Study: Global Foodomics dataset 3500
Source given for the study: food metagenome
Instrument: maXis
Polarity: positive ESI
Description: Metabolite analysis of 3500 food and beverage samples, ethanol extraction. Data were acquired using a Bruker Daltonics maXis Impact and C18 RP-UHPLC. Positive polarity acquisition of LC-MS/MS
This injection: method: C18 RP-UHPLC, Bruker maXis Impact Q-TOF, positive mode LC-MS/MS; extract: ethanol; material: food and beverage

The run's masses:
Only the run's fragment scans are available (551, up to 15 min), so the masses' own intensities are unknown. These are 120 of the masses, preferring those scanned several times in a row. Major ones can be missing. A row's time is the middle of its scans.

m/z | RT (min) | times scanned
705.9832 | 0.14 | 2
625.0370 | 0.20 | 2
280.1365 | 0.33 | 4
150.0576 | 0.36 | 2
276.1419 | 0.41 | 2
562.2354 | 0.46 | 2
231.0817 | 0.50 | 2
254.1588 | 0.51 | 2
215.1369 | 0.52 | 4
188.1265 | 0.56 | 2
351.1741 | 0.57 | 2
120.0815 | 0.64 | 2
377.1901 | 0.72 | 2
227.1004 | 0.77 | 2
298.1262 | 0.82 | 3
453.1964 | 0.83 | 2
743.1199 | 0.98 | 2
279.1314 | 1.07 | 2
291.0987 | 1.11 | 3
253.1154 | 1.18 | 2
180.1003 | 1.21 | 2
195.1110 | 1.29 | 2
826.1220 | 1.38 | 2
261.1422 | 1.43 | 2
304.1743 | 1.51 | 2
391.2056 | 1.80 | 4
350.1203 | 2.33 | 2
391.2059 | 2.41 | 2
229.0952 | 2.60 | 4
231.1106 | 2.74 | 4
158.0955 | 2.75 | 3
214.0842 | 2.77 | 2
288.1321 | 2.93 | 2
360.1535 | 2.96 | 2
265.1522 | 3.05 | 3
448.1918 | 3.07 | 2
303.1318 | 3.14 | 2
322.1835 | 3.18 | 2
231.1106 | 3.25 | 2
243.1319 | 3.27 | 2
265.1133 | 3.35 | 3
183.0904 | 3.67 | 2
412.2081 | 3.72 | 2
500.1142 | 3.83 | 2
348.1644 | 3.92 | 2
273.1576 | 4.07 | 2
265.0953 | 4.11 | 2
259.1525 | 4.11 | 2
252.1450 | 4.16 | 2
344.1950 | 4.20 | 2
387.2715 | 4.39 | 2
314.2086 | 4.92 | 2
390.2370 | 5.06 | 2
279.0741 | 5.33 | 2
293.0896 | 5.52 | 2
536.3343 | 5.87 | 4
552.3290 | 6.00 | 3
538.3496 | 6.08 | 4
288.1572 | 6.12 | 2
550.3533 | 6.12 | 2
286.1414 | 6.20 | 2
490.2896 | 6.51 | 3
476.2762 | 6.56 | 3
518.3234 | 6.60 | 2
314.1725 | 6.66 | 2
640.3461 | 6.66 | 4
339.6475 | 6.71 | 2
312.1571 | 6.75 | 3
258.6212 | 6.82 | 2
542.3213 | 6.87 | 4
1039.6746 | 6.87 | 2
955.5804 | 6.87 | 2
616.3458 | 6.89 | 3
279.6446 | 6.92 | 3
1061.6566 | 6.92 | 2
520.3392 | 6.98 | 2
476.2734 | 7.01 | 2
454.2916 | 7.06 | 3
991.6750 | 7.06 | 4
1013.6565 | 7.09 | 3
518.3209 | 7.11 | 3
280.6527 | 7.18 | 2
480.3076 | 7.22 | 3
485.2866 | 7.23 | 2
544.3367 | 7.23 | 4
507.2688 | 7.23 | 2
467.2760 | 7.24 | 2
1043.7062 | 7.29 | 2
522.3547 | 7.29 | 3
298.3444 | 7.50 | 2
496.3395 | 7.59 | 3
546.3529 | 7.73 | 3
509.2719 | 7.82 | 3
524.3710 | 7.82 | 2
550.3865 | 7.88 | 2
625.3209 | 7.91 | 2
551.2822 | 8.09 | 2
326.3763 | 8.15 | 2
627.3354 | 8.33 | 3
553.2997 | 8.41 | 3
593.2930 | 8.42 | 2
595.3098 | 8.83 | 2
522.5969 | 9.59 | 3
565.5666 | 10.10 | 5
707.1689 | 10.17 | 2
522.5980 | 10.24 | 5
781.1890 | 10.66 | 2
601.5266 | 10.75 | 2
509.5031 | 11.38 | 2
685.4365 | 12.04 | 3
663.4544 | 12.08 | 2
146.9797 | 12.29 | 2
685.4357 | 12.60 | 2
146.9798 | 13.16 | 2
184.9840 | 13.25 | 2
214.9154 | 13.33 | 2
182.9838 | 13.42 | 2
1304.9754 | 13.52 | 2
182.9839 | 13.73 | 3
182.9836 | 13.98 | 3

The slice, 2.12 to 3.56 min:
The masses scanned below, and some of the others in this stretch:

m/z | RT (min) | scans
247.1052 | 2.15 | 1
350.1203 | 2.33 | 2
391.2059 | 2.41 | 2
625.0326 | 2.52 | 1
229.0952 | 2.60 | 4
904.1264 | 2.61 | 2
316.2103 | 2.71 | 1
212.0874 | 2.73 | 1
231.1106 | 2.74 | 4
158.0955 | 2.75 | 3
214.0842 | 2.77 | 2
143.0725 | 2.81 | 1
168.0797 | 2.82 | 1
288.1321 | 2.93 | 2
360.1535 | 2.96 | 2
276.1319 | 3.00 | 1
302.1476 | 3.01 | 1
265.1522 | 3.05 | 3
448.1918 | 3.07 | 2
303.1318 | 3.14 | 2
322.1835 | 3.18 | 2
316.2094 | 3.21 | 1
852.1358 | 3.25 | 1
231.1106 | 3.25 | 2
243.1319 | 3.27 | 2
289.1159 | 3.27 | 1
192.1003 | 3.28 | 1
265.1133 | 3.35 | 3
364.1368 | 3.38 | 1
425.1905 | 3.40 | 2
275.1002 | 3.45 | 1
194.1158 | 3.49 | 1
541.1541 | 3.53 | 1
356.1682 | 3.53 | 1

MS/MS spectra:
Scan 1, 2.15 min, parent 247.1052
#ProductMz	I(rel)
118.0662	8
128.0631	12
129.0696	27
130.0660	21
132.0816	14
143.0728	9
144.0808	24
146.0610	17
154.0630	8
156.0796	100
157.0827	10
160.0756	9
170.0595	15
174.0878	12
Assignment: Likely formula C13H14N2O3 ([M+H]+, ion C13H15N2O3+).
Peak assignments: 118.0662: C8H8N+ (loss of C5H7NO3) | 129.0696: C10H9+ (loss of C3H6N2O3) | 130.0660: C9H8N+ (loss of C4H7NO3) | 132.0816: C9H10N+ (loss of C4H5NO3) | 144.0808: C10H10N+ (loss of C3H5NO3) | 146.0610: C9H8NO+ (loss of C4H7NO2) | 156.0796: C11H10N+ (loss of C2H5NO3) | 160.0756: C10H10NO+ (loss of C3H5NO2) | 170.0595: C11H8NO+ (loss of C2H7NO2)
Ranked candidates for C13H14N2O3 [M+H]+: O=C(O)C1Cc2c([nH]c3ccccc23)C(CO)N1 0.38 | 3-(2-acetyl-1H-indol-3-yl)-2-aminopropanoic acid, CC(=O)c1[nH]c2ccccc2c1CC(N)C(=O)O 0.04 | 3-(3-acetylindol-3-yl)-2-aminopropanoic acid, CC(=O)C1(CC(N)C(=O)O)C=Nc2ccccc21 0.03 | other 0.55

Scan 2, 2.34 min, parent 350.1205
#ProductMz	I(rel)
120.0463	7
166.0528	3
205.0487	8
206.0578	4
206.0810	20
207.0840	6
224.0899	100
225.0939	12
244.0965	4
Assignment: Likely formula C17H19NO7 ([M+H]+, ion C17H20NO7+).
Peak assignments: 205.0487: C11H9O4+ (loss of C6H11NO3) | 206.0578: C14H8NO+ | 206.0810: C11H12NO3+ (loss of C6H8O4) | 224.0899: C11H14NO4+ (loss of C6H6O3)

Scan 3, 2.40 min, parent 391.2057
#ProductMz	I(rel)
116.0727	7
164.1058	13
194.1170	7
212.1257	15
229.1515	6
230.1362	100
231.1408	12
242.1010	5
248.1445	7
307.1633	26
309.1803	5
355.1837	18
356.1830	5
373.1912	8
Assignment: Likely formula C17H30N2O8 ([M+H]+, ion C17H31N2O8+). Likely class: Carboxylic acids and derivatives.
Peak assignments: 164.1058: C10H14NO+ | 194.1170: C11H16NO2+ (loss of C6H15NO6) | 212.1257: C11H18NO3+ (loss of C6H13NO5) | 229.1515: C11H21N2O3+ (loss of C6H10O5) | 230.1362: C11H20NO4+ (loss of C6H11NO4) | 242.1010: C11H16NO5+ (loss of C6H15NO3) | 307.1633: C16H23N2O4+ | 309.1803: C16H25N2O4+ | 355.1837: C17H27N2O6+ (loss of 2 H2O)
Ranked candidates for C17H30N2O8 [M+H]+: CC(C)CC(NCC(=O)C(O)C(O)C(O)CO)C(=O)N1CCCC1C(=O)O (in silico) 0.17 | CCC(C)C(NCC(=O)C(O)C(O)C(O)CO)C(=O)N1CCCC1C(=O)O (in silico) 0.03 | other 0.80

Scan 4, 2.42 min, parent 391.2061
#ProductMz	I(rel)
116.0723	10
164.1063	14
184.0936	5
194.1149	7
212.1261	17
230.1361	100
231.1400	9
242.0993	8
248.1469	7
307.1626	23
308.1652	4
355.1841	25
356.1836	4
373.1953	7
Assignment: Likely formula C17H30N2O8 ([M+H]+, ion C17H31N2O8+). Likely class: Carboxylic acids and derivatives.
Peak assignments: 164.1063: C10H14NO+ | 212.1261: C11H18NO3+ (loss of C6H13NO5) | 230.1361: C11H20NO4+ (loss of C6H11NO4) | 248.1469: C11H22NO5+ (loss of C6H9NO3) | 307.1626: C16H23N2O4+ | 355.1841: C17H27N2O6+ (loss of 2 H2O) | 373.1953: C17H29N2O7+ (loss of H2O)
Ranked candidates for C17H30N2O8 [M+H]+: CC(C)CC(NCC(=O)C(O)C(O)C(O)CO)C(=O)N1CCCC1C(=O)O (in silico) 0.17 | CCC(C)C(NCC(=O)C(O)C(O)C(O)CO)C(=O)N1CCCC1C(=O)O (in silico) 0.03 | other 0.80

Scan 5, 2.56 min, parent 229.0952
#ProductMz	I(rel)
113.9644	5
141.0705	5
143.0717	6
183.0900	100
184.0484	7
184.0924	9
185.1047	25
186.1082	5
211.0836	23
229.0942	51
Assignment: Likely formula C13H12N2O2 ([M+H]+, ion C13H13N2O2+).
Peak assignments: 141.0705: C11H9+ (loss of C2H4N2O2) | 183.0900: C12H11N2+ (loss of CH2O2) | 185.1047: C12H13N2+ (loss of CO2) | 211.0836: C13H11N2O+ (loss of H2O) | 229.0942: C13H13N2O2+ precursor

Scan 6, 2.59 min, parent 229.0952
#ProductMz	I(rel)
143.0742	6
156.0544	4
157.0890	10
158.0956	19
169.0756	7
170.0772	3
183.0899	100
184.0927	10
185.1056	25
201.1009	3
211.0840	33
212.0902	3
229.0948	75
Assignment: Likely formula C13H12N2O2 ([M+H]+, ion C13H13N2O2+).
Peak assignments: 158.0956: C11H12N+ (loss of C2HNO2) | 169.0756: C11H9N2+ (loss of C2H4O2) | 183.0899: C12H11N2+ (loss of CH2O2) | 185.1056: C12H13N2+ (loss of CO2) | 211.0840: C13H11N2O+ (loss of H2O) | 229.0948: C13H13N2O2+ precursor

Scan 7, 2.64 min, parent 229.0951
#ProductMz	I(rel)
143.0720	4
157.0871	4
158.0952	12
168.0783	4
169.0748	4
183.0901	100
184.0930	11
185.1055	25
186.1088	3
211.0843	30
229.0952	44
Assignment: Likely formula C13H12N2O2 ([M+H]+, ion C13H13N2O2+).
Peak assignments: 158.0952: C11H12N+ (loss of C2HNO2) | 183.0901: C12H11N2+ (loss of CH2O2) | 185.1055: C12H13N2+ (loss of CO2) | 211.0843: C13H11N2O+ (loss of H2O) | 229.0952: C13H13N2O2+ precursor

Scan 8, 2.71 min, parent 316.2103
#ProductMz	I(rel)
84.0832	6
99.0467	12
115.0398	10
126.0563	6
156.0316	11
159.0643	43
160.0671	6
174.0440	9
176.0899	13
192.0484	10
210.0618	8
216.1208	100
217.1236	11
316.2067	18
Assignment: Likely formula C16H29NO5 ([M+H]+, ion C16H30NO5+).
Peak assignments: 115.0398: C5H7O3+ | 126.0563: C6H8NO2+ (loss of C10H22O3) | 159.0643: C7H11O4+ (loss of C9H19NO) | 176.0899: C7H14NO4+ (loss of C9H16O) | 216.1208: C10H18NO4+ (loss of C6H12O)
Ranked candidates for C16H29NO5 [M+H]+: COC(=O)CCC(=O)OCCN1C(C)(C)CC(O)CC1(C)C 0.58 | C=C(CC(=O)OC)OOCCN1C(C)(C)CC(O)CC1(C)C 0.06 | COC(=O)CCC(=O)OCCN1C(C)(C)CCC(O)C1(C)C 0.03 | other 0.33

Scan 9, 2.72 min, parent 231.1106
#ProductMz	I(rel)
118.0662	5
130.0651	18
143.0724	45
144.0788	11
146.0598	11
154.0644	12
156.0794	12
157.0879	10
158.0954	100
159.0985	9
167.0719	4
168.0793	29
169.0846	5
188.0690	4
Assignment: [M+H]+ of Tetrahydroharman-3-carboxylic acid (C13H14N2O2); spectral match. c1cccc2c3c([nH]c12)C(C)NC(C(=O)O)C3. Class: Harmala alkaloids.
Peak assignments: 118.0662: C8H8N+ (loss of C5H7NO2) | 130.0651: C9H8N+ indolylmethyl (quinolinium) | 144.0788: C10H10N+ (loss of C3H5NO2) | 146.0598: C9H8NO+ (loss of C4H7NO) | 154.0644: C11H8N+ (loss of C2H7NO2) | 156.0794: C11H10N+ (loss of C2H5NO2) | 158.0954: C11H12N+ (loss of C2H3NO2) | 168.0793: C12H10N+ (loss of CH5NO2) | 188.0690: C11H10NO2+ (loss of C2H5N)

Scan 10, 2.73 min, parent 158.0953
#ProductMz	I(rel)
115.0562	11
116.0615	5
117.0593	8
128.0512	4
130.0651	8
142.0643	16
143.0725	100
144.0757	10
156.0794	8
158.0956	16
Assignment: The ion is C11H12N+. Possibly formed in the source.
Peak assignments: 130.0651: C9H8N+ (loss of C2H4) | 142.0643: C10H8N+ (loss of CH4) | 158.0956: C11H12N+ precursor

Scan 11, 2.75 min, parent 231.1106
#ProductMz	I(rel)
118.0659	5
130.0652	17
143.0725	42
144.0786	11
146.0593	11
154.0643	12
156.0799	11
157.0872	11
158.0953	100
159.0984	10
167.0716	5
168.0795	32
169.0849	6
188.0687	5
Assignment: C13H14N2O2, seen as [M+H]+. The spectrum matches Tetrahydroharman-3-carboxylic acid, C1(C(=O)O)Cc2c([nH]c3ccccc23)C(C)N1 (MSI level 2). Stereochemistry is not determined. (Alkaloids and derivatives > Harmala alkaloids).
Peak assignments: 118.0659: C8H8N+ (loss of C5H7NO2) | 130.0652: C9H8N+ indolylmethyl (quinolinium) | 146.0593: C9H8NO+ (loss of C4H7NO) | 154.0643: C11H8N+ (loss of C2H7NO2) | 156.0799: C11H10N+ (loss of C2H5NO2) | 158.0953: C11H12N+ (loss of C2H3NO2) | 168.0795: C12H10N+ (loss of CH5NO2) | 188.0687: C11H10NO2+ (loss of C2H5N)

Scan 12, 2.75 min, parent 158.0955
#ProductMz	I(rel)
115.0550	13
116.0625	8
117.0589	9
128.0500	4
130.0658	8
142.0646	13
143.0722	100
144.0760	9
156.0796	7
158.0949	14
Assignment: The ion is C11H12N+. Possibly formed in the source.
Peak assignments: 115.0550: C9H7+ (loss of C2H5N) | 128.0500: C9H6N+ (loss of C2H6) | 130.0658: C9H8N+ (loss of C2H4) | 142.0646: C10H8N+ (loss of CH4) | 158.0949: C11H12N+ precursor

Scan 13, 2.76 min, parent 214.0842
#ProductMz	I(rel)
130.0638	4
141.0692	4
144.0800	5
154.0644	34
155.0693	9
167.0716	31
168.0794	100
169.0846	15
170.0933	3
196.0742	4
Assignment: Elutes with scan 9, and together they fit one molecule, C13H14N2O2, as [M+H]+ there and [M+H-NH3]+ here. So this ion is probably C13H12NO2+.
Peak assignments: 141.0692: C11H9+ (loss of C2H3NO2) | 144.0800: C10H10N+ (loss of C3H2O2) | 154.0644: C11H8N+ (loss of C2H4O2) | 168.0794: C12H10N+ (loss of CH2O2) | 196.0742: C13H10NO+ (loss of H2O)
Ranked candidates for C13H11NO2 [M+H]+: 5-(1H-indol-3-yl)penta-2,4-dienoic acid, O=C(O)C=CC=Cc1c[nH]c2ccccc12 0.06 | 2-(3H-pyrrolo[1,2-a]indol-3-yl)acetic acid, O=C(O)CC1C=Cn2c1cc1ccccc12 0.05 | other 0.89

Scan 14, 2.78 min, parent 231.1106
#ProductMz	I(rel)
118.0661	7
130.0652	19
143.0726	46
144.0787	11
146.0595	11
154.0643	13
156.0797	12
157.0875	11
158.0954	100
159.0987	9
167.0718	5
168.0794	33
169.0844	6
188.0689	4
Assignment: Neutral formula C13H14N2O2 ([M+H]+); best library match Tetrahydroharman-3-carboxylic acid, SMILES N1C(C(=O)O)Cc2c([nH]c3ccccc23)C1C.
Peak assignments: 118.0661: C8H8N+ (loss of C5H7NO2) | 130.0652: C9H8N+ indolylmethyl (quinolinium) | 146.0595: C9H8NO+ (loss of C4H7NO) | 154.0643: C11H8N+ (loss of C2H7NO2) | 156.0797: C11H10N+ (loss of C2H5NO2) | 158.0954: C11H12N+ (loss of C2H3NO2) | 168.0794: C12H10N+ (loss of CH5NO2) | 188.0689: C11H10NO2+ (loss of C2H5N)

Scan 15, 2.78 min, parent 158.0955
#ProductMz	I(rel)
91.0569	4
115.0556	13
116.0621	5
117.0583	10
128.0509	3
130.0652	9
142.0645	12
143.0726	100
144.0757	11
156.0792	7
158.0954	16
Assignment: The ion is C11H12N+. Possibly formed in the source.
Peak assignments: 115.0556: C9H7+ (loss of C2H5N) | 130.0652: C9H8N+ (loss of C2H4) | 142.0645: C10H8N+ (loss of CH4) | 158.0954: C11H12N+ precursor

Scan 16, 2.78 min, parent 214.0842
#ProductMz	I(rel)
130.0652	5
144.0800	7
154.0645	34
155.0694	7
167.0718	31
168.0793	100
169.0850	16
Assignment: Elutes with scan 9, and the two masses fit one molecule, C13H14N2O2, as [M+H]+ there and [M+H-NH3]+ here. So this ion is probably C13H12NO2+.
Peak assignments: 130.0652: C9H8N+ (loss of C4H4O2) | 144.0800: C10H10N+ (loss of C3H2O2) | 154.0645: C11H8N+ (loss of C2H4O2) | 168.0793: C12H10N+ (loss of CH2O2)
Ranked candidates for C13H11NO2 [M+H]+: 5-(1H-indol-3-yl)penta-2,4-dienoic acid, O=C(O)C=CC=Cc1c[nH]c2ccccc12 0.06 | 2-(3H-pyrrolo[1,2-a]indol-3-yl)acetic acid, O=C(O)CC1C=Cn2c1cc1ccccc12 0.05 | other 0.89

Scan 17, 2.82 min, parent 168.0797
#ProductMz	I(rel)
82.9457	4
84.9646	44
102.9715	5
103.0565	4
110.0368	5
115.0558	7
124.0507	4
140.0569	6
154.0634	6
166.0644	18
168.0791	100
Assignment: The ion is C12H10N+.

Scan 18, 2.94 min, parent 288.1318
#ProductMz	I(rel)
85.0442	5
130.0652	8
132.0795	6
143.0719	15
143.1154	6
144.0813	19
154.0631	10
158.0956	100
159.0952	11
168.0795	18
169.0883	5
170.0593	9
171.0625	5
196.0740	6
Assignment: The ion is C15H18N3O3+.
Peak assignments: 130.0652: C9H8N+ (loss of C6H10N2O3) | 132.0795: C9H10N+ (loss of C6H8N2O3) | 144.0813: C10H10N+ (loss of C5H8N2O3) | 154.0631: C11H8N+ (loss of C4H10N2O3) | 158.0956: C11H12N+ (loss of C4H6N2O3) | 168.0795: C12H10N+ (loss of C3H8N2O3) | 170.0593: C11H8NO+ (loss of C4H10N2O2) | 196.0740: C13H10NO+ (loss of C2H8N2O2)

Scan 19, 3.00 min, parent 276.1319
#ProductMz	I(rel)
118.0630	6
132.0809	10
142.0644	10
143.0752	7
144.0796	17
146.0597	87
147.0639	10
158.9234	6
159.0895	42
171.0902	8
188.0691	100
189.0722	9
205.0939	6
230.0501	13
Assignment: [M+H]+ of C14H17N3O3; a weak lead is Alanyl-tryptophan, CC(N)C(=O)NC(Cc1c[nH]c2ccccc12)C(=O)O or something close to it. Likely class: Carboxylic acids and derivatives.
Peak assignments: 132.0809: C9H10N+ (loss of C5H8N2O3) | 142.0644: C10H8N+ (loss of C4H10N2O3) | 144.0796: C10H10N+ (loss of C4H8N2O3) | 146.0597: C9H8NO+ (loss of C5H10N2O2) | 171.0902: C11H11N2+ (loss of C3H7NO3) | 188.0691: C11H10NO2+ (loss of C3H8N2O)

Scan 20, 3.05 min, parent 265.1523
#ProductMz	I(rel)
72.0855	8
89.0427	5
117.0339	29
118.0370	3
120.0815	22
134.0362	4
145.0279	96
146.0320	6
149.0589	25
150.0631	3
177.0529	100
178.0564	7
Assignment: [M+H]+ of Feruloylputrescine (C14H20N2O3); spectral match. COc1cc(C=CC(=O)NCCCCN)ccc1O.
Peak assignments: 117.0339: C8H5O+ (loss of C6H16N2O2) | 145.0279: C9H5O2+ | 149.0589: C9H9O2+ from *C=Cc1ccc(O)c(OC)c1 | 177.0529: C10H9O3+ feruloyl acylium

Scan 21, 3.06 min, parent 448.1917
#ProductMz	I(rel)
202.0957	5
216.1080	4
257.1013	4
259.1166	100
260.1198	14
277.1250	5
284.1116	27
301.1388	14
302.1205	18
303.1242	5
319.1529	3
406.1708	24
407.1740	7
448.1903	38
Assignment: Tentatively NC1=NC2NCC(CNc3ccc(C(=O)NC(CCC(=O)O)C(=O)O)cc3)NC2C(=O)N1 (C19H25N7O6, [M+H]+). Likely class: Carboxylic acids and derivatives.
Peak assignments: 277.1250: C8H17N6O5+ (loss of C11H9NO) | 406.1708: C18H24N5O6+ (loss of CH2N2) | 448.1903: C19H26N7O6+ precursor
Ranked candidates for C19H25N7O6 [M+H]+: NC1=NC2NCC(CNc3ccc(C(=O)NC(CCC(=O)O)C(=O)O)cc3)NC2C(=O)N1 0.59 | other 0.41

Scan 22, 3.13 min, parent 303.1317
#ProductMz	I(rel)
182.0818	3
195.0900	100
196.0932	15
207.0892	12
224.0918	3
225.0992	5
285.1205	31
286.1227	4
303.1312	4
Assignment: Tentatively Aspergillspin B, OCC(O)C(O)CC(O)c1nccc2c1[nH]c1ccccc12 (C16H18N2O4, [M+H]+).
Peak assignments: 195.0900: C13H11N2+ (loss of C3H8O4) | 285.1205: C16H17N2O3+ (loss of H2O) | 303.1312: C16H19N2O4+ precursor
Ranked candidates for C16H18N2O4 [M+H]+: Aspergillspin B, OCC(O)C(O)CC(O)c1nccc2c1[nH]c1ccccc12 0.63 | other 0.37

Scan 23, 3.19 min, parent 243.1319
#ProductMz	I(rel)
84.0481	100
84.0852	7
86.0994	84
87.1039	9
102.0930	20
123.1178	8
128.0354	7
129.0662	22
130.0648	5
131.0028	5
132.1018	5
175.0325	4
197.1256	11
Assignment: Best ion formula, uncertain: C11H19N2O4+. This scan alone may not settle the call. Some main peaks are unassigned, so the spectrum may be mixed.

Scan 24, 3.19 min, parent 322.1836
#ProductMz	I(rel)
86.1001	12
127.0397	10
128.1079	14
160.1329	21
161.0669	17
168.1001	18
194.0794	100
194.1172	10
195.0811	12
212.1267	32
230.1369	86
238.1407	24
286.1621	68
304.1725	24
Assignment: Likely formula C14H27NO7 ([M+H]+, ion C14H28NO7+). Likely class: Carboxylic acids and derivatives. This scan alone may not settle the call.
Peak assignments: 127.0397: C6H7O3+ | 128.1079: C7H14NO+ (loss of C7H14O6) | 160.1329: C8H18NO2+ (loss of C6H10O5) | 168.1001: C9H14NO2+ | 194.1172: C11H16NO2+ | 212.1267: C11H18NO3+ | 230.1369: C11H20NO4+ (loss of C3H8O3) | 286.1621: C14H24NO5+ (loss of 2 H2O) | 304.1725: C14H26NO6+ (loss of H2O)

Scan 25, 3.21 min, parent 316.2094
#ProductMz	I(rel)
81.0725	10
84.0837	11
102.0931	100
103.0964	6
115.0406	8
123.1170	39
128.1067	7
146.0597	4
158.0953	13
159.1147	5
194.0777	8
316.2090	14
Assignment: Best ion formula, uncertain: C16H30NO5+. This scan alone may not settle the call. Some main peaks are unassigned, so the spectrum may be mixed.

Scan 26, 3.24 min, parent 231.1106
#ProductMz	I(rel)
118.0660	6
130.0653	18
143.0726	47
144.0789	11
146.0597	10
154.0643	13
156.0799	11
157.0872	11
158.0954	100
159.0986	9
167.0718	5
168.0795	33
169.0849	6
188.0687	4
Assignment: Tetrahydroharman-3-carboxylic acid, C13H14N2O2, [M+H]+, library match (level 2). SMILES [nH]1c2c(c3ccccc13)CC(C(=O)O)NC2C Isomers are not excluded. Class: Alkaloids and derivatives > Harmala alkaloids.
Peak assignments: 118.0660: C8H8N+ (loss of C5H7NO2) | 130.0653: C9H8N+ indolylmethyl (quinolinium) | 146.0597: C9H8NO+ (loss of C4H7NO) | 154.0643: C11H8N+ (loss of C2H7NO2) | 156.0799: C11H10N+ (loss of C2H5NO2) | 158.0954: C11H12N+ (loss of C2H3NO2) | 168.0795: C12H10N+ (loss of CH5NO2) | 188.0687: C11H10NO2+ (loss of C2H5N)

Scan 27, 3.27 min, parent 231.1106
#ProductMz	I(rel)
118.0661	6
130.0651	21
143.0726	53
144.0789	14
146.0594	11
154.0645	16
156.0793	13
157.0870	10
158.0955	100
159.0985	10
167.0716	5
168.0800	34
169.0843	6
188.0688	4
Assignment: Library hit: Tetrahydroharman-3-carboxylic acid; C13H14N2O2; [M+H]+; CC1NC(C(=O)O)Cc2c1[nH]c1ccccc21. Stereochemistry is not determined. Belongs to Harmala alkaloids.
Peak assignments: 118.0661: C8H8N+ (loss of C5H7NO2) | 130.0651: C9H8N+ indolylmethyl (quinolinium) | 146.0594: C9H8NO+ (loss of C4H7NO) | 154.0645: C11H8N+ (loss of C2H7NO2) | 156.0793: C11H10N+ (loss of C2H5NO2) | 158.0955: C11H12N+ (loss of C2H3NO2) | 168.0800: C12H10N+ (loss of CH5NO2) | 188.0688: C11H10NO2+ (loss of C2H5N)

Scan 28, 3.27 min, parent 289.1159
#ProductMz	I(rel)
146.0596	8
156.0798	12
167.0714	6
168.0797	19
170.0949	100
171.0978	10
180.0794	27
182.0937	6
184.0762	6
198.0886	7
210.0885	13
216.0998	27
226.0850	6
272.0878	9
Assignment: Likely formula C15H16N2O4 ([M+H]+, ion C15H17N2O4+).
Peak assignments: 146.0596: C9H8NO+ (loss of C6H9NO3) | 156.0798: C11H10N+ (loss of C4H7NO4) | 167.0714: C9H11O3+ (loss of C6H6N2O) | 168.0797: C12H10N+ (loss of C3H7NO4) | 170.0949: C12H12N+ (loss of C3H5NO4) | 180.0794: C13H10N+ (loss of C2H7NO4) | 184.0762: C12H10NO+ (loss of C3H7NO3) | 216.0998: C13H14NO2+ (loss of C2H3NO2) | 226.0850: C14H12NO2+ (loss of CH5NO2)
Ranked candidates for C15H16N2O4 [M+H]+: O=C(O)CCC1NC(C(=O)O)Cc2c1[nH]c1ccccc21 0.49 | O=C(O)CCC1(C(=O)O)NCCc2c1[nH]c1ccccc21 0.09 | other 0.42

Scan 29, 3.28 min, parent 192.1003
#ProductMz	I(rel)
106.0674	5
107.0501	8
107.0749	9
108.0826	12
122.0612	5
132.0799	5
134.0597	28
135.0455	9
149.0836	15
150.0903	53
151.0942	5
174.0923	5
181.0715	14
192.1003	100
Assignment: The ion is C11H14NO2+.
Peak assignments: 107.0501: C7H7O+ (loss of C4H7NO) | 122.0612: C7H8NO+ (loss of C4H6O) | 132.0799: C9H10N+ (loss of C2H4O2) | 134.0597: C8H8NO+ (loss of C3H6O) | 135.0455: C8H7O2+ (loss of C3H7N) | 150.0903: C9H12NO+ (loss of C2H2O) | 174.0923: C11H12NO+ (loss of H2O) | 192.1003: C11H14NO2+ precursor

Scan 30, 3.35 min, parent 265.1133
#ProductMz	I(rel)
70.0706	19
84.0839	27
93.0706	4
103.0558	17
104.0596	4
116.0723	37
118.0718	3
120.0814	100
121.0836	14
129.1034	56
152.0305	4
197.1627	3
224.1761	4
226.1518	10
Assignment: Likely formula C11H18N2O4 ([M+Na]+, ion C11H18N2NaO4+). Likely class: Carboxylic acids and derivatives. Another ion of the same compound would help confirm this.
Peak assignments: 103.0558: C8H7+ | 116.0723: C5H10NO2+ (loss of C6H8NNaO2) | 120.0814: C8H10N+ (loss of C3H8NNaO4) | 129.1034: C6H13N2O+ (loss of C5H5NaO3) | 152.0305: C5H7NNaO3+ (loss of C6H11NO)

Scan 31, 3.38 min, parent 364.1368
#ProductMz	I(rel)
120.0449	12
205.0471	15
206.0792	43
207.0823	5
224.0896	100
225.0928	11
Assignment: Best ion formula, uncertain: C18H22NO7+.
Peak assignments: 120.0449: C7H6NO+ | 205.0471: C11H9O4+ (loss of C7H13NO3) | 206.0792: C11H12NO3+ (loss of C7H10O4) | 224.0896: C11H14NO4+ (loss of C7H8O3)

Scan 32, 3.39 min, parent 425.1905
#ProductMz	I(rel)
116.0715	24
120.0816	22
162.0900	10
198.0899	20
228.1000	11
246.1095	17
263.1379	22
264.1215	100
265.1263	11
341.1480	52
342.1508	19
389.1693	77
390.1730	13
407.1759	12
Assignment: Likely formula C20H28N2O8 ([M+H]+, ion C20H29N2O8+). Likely class: Carboxylic acids and derivatives.
Peak assignments: 116.0715: C5H10NO2+ | 120.0816: C8H10N+ | 162.0900: C10H12NO+ | 198.0899: C13H12NO+ | 228.1000: C14H14NO2+ (loss of C6H15NO6) | 263.1379: C14H19N2O3+ (loss of C6H10O5) | 264.1215: C14H18NO4+ (loss of C6H11NO4) | 341.1480: C19H21N2O4+ | 389.1693: C20H25N2O6+ (loss of 2 H2O) | 407.1759: C20H27N2O7+ (loss of H2O)
Ranked candidates for C20H28N2O8 [M+H]+: O=C(CNC(Cc1ccccc1)C(=O)N1CCCC1C(=O)O)C(O)C(O)C(O)CO (in silico) 0.19 | O=C(O)C1CCCN1C(=O)C(Cc1ccccc1)NCC1(O)OC(CO)C(O)C1O (in silico) 0.04 | other 0.77

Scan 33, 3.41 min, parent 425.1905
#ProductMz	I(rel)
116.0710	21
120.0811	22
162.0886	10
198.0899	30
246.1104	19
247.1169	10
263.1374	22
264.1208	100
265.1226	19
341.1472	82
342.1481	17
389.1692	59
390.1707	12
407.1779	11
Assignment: Likely formula C20H28N2O8 ([M+H]+, ion C20H29N2O8+).
Peak assignments: 116.0710: C5H10NO2+ | 120.0811: C8H10N+ | 198.0899: C13H12NO+ | 246.1104: C14H16NO3+ (loss of C6H13NO5) | 247.1169: C11H19O6+ (loss of C9H10N2O2) | 263.1374: C14H19N2O3+ (loss of C6H10O5) | 264.1208: C14H18NO4+ (loss of C6H11NO4) | 341.1472: C19H21N2O4+ | 389.1692: C20H25N2O6+ (loss of 2 H2O) | 407.1779: C20H27N2O7+ (loss of H2O)
Ranked candidates for C20H28N2O8 [M+H]+: O=C(CNC(Cc1ccccc1)C(=O)N1CCCC1C(=O)O)C(O)C(O)C(O)CO (in silico) 0.19 | O=C(O)C1CCCN1C(=O)C(Cc1ccccc1)NCC1(O)OC(CO)C(O)C1O (in silico) 0.04 | other 0.77

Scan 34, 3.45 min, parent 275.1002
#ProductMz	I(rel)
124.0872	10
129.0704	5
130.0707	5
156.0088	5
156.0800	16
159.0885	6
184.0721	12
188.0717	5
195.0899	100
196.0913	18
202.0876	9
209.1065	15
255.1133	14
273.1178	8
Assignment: Likely formula C14H14N2O4 ([M+H]+, ion C14H15N2O4+). This scan alone may not settle the call.
Peak assignments: 129.0704: C10H9+ (loss of C4H6N2O4) | 156.0800: C11H10N+ (loss of C3H5NO4) | 188.0717: C11H10NO2+ (loss of C3H5NO2) | 195.0899: C13H11N2+ (loss of CH4O4) | 202.0876: C12H12NO2+ (loss of C2H3NO2)
Ranked candidates for C14H14N2O4 [M+H]+: CC1(C(=O)O)NC(C(=O)O)Cc2c1[nH]c1ccccc21 0.25 | O=C(O)CC1NC(C(=O)O)Cc2c1[nH]c1ccccc21 (in silico) 0.04 | other 0.71

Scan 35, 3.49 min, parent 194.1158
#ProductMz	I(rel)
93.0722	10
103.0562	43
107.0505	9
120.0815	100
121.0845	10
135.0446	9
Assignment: Best ion formula, uncertain: C11H16NO2+. Another ion of the same compound would help confirm this.
Peak assignments: 107.0505: C7H7O+ (loss of C4H9NO) | 120.0815: C8H10N+ (loss of C3H6O2) | 135.0446: C8H7O2+ (loss of C3H9N)

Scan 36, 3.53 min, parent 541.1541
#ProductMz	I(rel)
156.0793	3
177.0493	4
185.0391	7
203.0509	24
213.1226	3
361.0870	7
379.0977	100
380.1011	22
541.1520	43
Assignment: Likely formula C22H30O14 ([M+Na]+, ion C22H30NaO14+). Likely class: Cinnamic acids and derivatives.
Peak assignments: 361.0870: C16H18NaO8+ (loss of C6H12O6) | 379.0977: C16H20NaO9+ (loss of C6H10O5) | 541.1520: C22H30NaO14+ precursor
Ranked candidates for C22H30O14 [M+Na]+: Arillatose B, COc1cc(C=CC(=O)OCC2OC(OC3(CO)OC(CO)C(O)C3O)C(O)C(O)C2O)ccc1O 0.17 | COc1cc(C=CC(=O)OCC2OC(CO)(OC3OC(CO)C(O)C(O)C3O)C(O)C2O)ccc1O 0.06 | Sibiricose A5, COc1cc(C=CC(=O)OC2C(O)C(CO)OC2(CO)OC2OC(CO)C(O)C(O)C2O)ccc1O 0.05 | other 0.72

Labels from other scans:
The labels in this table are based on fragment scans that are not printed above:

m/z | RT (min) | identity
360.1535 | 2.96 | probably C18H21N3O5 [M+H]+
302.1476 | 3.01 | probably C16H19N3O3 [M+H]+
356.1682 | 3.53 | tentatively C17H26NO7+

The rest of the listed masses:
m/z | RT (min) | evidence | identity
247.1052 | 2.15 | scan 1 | probably C13H14N2O3 [M+H]+
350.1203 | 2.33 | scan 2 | probably C17H19NO7 [M+H]+
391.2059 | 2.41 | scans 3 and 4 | probably C17H30N2O8 [M+H]+
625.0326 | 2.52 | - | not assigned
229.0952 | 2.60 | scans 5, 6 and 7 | probably C13H12N2O2 [M+H]+
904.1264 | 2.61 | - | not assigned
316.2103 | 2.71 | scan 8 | probably C16H29NO5 [M+H]+
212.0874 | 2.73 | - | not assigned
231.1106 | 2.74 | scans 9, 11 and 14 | putatively Tetrahydroharman-3-carboxylic acid, C13H14N2O2 [M+H]+
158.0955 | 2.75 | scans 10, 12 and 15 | C11H12N+
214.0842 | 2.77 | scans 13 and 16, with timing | probably [M+H-NH3]+ of the molecule that gives 231.1106 (putatively Tetrahydroharman-3-carboxylic acid)
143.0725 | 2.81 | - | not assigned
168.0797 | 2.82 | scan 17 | probably C12H10N+
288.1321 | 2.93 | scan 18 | C15H18N3O3+
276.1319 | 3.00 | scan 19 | tentatively Alanyl-tryptophan or an isomer, C14H17N3O3 [M+H]+
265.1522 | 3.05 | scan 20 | putatively Feruloylputrescine, C14H20N2O3 [M+H]+
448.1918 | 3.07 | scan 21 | tentatively NC1=NC2NCC(CNc3ccc(C(=O)NC(CCC(=O)O)C(=O)O)cc3)NC2C(=O)N1, C19H25N7O6 [M+H]+
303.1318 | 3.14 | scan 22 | tentatively Aspergillspin B, C16H18N2O4 [M+H]+
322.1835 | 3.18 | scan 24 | probably C14H27NO7 [M+H]+
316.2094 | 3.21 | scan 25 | tentatively C16H30NO5+ (the spectrum may be mixed)
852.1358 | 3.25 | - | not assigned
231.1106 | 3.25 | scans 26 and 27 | putatively Tetrahydroharman-3-carboxylic acid, C13H14N2O2 [M+H]+
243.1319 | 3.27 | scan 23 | tentatively C11H19N2O4+ (the spectrum may be mixed)
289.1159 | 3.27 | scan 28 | probably C15H16N2O4 [M+H]+
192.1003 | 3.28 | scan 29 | C11H14NO2+
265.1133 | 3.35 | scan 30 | probably C11H18N2O4 [M+Na]+
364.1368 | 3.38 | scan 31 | tentatively C18H22NO7+
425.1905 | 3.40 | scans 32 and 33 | probably C20H28N2O8 [M+H]+
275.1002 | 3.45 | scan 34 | probably C14H14N2O4 [M+H]+
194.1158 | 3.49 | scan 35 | tentatively C11H16NO2+
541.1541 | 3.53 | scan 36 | probably C22H30O14 [M+Na]+

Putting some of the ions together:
- At 2.74 min, 2 masses probably come from one molecule, putatively Tetrahydroharman-3-carboxylic acid (C13H14N2O2): 231.1106 [M+H]+ and 214.0842 [M+H-NH3]+.